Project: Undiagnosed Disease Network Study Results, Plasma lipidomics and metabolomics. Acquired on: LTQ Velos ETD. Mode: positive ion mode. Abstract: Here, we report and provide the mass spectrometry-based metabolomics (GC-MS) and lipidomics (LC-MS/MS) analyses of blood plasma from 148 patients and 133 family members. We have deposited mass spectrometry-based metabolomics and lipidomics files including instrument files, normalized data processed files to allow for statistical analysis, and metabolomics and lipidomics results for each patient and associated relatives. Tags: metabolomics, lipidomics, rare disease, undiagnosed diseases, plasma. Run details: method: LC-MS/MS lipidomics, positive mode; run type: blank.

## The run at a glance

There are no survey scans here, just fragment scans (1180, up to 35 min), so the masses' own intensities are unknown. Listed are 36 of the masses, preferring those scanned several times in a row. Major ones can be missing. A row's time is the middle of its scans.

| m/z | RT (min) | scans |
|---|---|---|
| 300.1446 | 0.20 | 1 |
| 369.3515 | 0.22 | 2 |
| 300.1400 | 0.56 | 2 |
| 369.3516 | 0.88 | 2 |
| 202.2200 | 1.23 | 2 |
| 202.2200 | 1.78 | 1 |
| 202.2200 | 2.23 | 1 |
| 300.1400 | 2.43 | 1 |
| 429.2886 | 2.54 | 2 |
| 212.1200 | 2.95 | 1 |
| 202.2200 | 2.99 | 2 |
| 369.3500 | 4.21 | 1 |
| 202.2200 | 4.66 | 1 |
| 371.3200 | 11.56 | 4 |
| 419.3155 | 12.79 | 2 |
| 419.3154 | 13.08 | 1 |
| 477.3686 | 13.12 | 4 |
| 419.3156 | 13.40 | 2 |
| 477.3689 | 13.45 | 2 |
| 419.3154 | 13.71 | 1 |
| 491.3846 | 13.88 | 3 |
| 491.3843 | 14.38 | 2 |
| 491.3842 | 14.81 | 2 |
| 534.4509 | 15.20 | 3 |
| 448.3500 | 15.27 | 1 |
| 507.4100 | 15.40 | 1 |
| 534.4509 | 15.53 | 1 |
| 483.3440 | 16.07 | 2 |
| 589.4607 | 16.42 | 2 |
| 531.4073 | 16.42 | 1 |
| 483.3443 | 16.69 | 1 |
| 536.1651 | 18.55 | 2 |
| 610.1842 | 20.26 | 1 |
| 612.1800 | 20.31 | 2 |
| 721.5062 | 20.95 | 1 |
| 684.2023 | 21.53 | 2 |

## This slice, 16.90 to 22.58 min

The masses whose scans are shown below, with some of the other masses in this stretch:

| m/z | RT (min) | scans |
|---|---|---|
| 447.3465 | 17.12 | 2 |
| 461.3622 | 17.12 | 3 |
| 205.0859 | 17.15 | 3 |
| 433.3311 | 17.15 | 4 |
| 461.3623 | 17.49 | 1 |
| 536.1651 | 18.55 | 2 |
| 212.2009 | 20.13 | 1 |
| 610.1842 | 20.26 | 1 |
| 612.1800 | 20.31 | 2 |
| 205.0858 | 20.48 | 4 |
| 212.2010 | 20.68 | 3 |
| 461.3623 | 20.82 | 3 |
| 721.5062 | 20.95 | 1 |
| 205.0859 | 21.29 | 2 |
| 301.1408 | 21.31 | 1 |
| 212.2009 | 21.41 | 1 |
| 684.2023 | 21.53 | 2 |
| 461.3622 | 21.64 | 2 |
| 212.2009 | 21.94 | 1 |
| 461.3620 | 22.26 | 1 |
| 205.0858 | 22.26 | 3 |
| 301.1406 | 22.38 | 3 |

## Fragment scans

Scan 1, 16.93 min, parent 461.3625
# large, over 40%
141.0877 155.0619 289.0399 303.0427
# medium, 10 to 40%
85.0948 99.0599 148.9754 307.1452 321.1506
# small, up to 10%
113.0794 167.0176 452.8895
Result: Best ion formula, uncertain: C29H49O4+. This scan alone may not settle the call. Some main peaks are unassigned, so the spectrum may be mixed.

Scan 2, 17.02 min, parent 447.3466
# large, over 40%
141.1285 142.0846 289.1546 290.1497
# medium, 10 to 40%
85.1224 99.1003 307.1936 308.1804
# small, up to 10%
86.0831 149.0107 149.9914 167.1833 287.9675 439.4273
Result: Best ion formula, uncertain: C28H47O4+. This scan alone may not settle the call.

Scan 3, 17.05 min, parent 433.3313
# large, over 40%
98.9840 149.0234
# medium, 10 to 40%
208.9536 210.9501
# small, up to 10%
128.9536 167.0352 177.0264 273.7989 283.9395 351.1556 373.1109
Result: Best ion formula, uncertain: C27H45O4+. Some main peaks are unassigned, so the spectrum may be mixed.

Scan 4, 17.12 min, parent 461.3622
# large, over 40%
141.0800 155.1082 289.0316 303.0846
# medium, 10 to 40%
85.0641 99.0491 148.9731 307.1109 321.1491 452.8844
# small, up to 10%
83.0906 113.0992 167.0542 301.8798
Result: Best ion formula, uncertain: C29H49O4+. This scan alone may not settle the call. Some main peaks are unassigned, so the spectrum may be mixed.

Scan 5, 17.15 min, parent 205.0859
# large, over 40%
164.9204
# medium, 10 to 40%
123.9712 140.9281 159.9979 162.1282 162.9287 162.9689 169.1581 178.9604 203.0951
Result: Best ion formula, uncertain: C12H13O3+. This scan alone may not settle the call.

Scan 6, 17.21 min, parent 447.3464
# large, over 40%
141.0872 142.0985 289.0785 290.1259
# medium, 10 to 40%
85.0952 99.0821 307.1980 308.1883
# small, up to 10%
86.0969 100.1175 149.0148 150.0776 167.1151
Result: Best ion formula, uncertain: C28H47O4+. Some main peaks are unassigned, so the spectrum may be mixed.

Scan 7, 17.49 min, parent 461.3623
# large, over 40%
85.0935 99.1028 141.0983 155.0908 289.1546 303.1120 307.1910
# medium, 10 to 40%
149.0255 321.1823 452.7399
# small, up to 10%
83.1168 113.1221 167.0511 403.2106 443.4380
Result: The ion is C29H49O4+. This scan alone may not settle the call. Some main peaks are unassigned, so the spectrum may be mixed.

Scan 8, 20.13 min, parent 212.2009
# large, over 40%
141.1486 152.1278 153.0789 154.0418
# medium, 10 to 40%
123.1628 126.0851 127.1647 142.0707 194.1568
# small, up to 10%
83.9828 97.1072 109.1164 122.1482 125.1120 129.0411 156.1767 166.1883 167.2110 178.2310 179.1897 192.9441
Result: Best ion formula, uncertain: C13H26NO+. Some main peaks are unassigned, so the spectrum may be mixed.

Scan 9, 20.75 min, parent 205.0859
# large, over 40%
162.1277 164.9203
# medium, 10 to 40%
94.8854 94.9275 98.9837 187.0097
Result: Best ion formula, uncertain: C12H13O3+. This scan alone may not settle the call.

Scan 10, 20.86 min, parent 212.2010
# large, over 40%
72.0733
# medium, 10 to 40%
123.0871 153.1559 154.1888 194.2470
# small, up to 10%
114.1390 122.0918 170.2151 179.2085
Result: Best ion formula, uncertain: C13H26NO+. Some main peaks are unassigned, so the spectrum may be mixed.

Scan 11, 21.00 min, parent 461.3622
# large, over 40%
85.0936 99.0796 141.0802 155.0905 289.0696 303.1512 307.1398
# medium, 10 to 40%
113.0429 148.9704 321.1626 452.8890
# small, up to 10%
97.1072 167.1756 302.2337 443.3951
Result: Best ion formula, uncertain: C29H49O4+. This scan alone may not settle the call. Some main peaks are unassigned, so the spectrum may be mixed.

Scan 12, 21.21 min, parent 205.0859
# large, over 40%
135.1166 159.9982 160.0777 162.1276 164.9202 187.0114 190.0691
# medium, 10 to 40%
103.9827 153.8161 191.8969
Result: Best ion formula, uncertain: C12H13O3+. This scan alone may not settle the call.

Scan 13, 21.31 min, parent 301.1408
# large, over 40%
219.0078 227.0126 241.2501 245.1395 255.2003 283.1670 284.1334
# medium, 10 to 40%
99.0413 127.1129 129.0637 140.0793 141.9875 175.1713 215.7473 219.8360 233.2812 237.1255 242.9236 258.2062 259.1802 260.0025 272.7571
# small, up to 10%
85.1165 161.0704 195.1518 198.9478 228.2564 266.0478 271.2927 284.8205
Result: The ion is C16H22NaO4+. Another ion of the same compound would help confirm this. Some main peaks are unassigned, so the spectrum may be mixed.

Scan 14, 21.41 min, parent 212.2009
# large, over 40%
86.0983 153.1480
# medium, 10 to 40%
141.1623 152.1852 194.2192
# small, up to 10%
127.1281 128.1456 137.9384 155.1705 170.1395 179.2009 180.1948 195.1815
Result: Best ion formula, uncertain: C13H26NO+. This scan alone may not settle the call. Some main peaks are unassigned, so the spectrum may be mixed.

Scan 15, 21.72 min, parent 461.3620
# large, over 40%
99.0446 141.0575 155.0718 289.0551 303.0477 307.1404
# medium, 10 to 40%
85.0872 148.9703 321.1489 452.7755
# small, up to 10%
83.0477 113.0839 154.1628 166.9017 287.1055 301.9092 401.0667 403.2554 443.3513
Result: Best ion formula, uncertain: C29H49O4+. This scan alone may not settle the call. Some main peaks are unassigned, so the spectrum may be mixed.

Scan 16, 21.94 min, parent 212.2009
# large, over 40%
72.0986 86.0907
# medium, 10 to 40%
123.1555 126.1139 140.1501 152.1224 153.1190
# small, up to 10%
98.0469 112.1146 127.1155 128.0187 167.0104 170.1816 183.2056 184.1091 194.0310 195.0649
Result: Best ion formula, uncertain: C13H26NO+. This scan alone may not settle the call. Some main peaks are unassigned, so the spectrum may be mixed.

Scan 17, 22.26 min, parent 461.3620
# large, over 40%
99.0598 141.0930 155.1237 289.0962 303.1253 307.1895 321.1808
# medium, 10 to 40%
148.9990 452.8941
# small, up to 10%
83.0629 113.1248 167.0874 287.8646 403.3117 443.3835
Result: The ion is C29H49O4+. This scan alone may not settle the call. Some main peaks are unassigned, so the spectrum may be mixed.

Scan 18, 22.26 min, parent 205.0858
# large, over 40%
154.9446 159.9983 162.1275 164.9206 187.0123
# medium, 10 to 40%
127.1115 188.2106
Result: Best ion formula, uncertain: C12H13O3+. This scan alone may not settle the call.

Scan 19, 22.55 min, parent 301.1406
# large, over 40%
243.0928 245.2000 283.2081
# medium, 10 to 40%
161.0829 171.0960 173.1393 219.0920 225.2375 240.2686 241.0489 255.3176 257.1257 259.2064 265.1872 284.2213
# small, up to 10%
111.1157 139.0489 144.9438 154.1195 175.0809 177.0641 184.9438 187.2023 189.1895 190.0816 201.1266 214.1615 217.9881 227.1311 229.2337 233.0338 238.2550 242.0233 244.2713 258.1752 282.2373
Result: Best ion formula, uncertain: C16H22NaO4+. This scan alone may not settle the call. Some main peaks are unassigned, so the spectrum may be mixed.

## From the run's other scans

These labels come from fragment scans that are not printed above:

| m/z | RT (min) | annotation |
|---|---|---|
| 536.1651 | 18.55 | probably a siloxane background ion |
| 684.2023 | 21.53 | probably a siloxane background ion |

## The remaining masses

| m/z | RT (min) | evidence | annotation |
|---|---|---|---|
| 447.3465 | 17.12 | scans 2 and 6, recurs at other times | tentatively C28H47O4+ (perhaps background, or a peak's tail) |
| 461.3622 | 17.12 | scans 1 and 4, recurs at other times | tentatively C29H49O4+ (the spectrum may be mixed) (perhaps background, or a peak's tail) |
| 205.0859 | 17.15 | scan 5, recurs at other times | tentatively C12H13O3+ (perhaps background, or a peak's tail) |
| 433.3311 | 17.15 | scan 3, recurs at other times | tentatively C27H45O4+ (the spectrum may be mixed) (perhaps background, or a peak's tail) |
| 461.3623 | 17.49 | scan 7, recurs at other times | probably C29H49O4+ (the spectrum may be mixed) (perhaps background, or a peak's tail) |
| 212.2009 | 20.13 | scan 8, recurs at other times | tentatively C13H26NO+ (the spectrum may be mixed) (perhaps background, or a peak's tail) |
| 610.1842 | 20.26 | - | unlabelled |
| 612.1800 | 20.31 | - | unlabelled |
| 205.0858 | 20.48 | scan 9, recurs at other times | tentatively C12H13O3+ (perhaps background, or a peak's tail) |
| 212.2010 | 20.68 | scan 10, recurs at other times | tentatively C13H26NO+ (the spectrum may be mixed) (perhaps background, or a peak's tail) |
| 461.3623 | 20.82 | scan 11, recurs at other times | tentatively C29H49O4+ (the spectrum may be mixed) (perhaps background, or a peak's tail) |
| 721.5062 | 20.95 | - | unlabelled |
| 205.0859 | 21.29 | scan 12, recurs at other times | tentatively C12H13O3+ (perhaps background, or a peak's tail) |
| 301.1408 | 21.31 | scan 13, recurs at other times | probably C16H22NaO4+ (the spectrum may be mixed) (perhaps background, or a peak's tail) |
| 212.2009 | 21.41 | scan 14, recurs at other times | tentatively C13H26NO+ (the spectrum may be mixed) (perhaps background, or a peak's tail) |
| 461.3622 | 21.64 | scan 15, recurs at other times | tentatively C29H49O4+ (the spectrum may be mixed) (perhaps background, or a peak's tail) |
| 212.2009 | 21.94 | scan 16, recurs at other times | tentatively C13H26NO+ (the spectrum may be mixed) (perhaps background, or a peak's tail) |
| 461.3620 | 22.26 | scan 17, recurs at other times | probably C29H49O4+ (the spectrum may be mixed) (perhaps background, or a peak's tail) |
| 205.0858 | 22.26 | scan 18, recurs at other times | tentatively C12H13O3+ (perhaps background, or a peak's tail) |
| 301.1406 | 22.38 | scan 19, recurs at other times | tentatively C16H22NaO4+ (the spectrum may be mixed) (perhaps background, or a peak's tail) |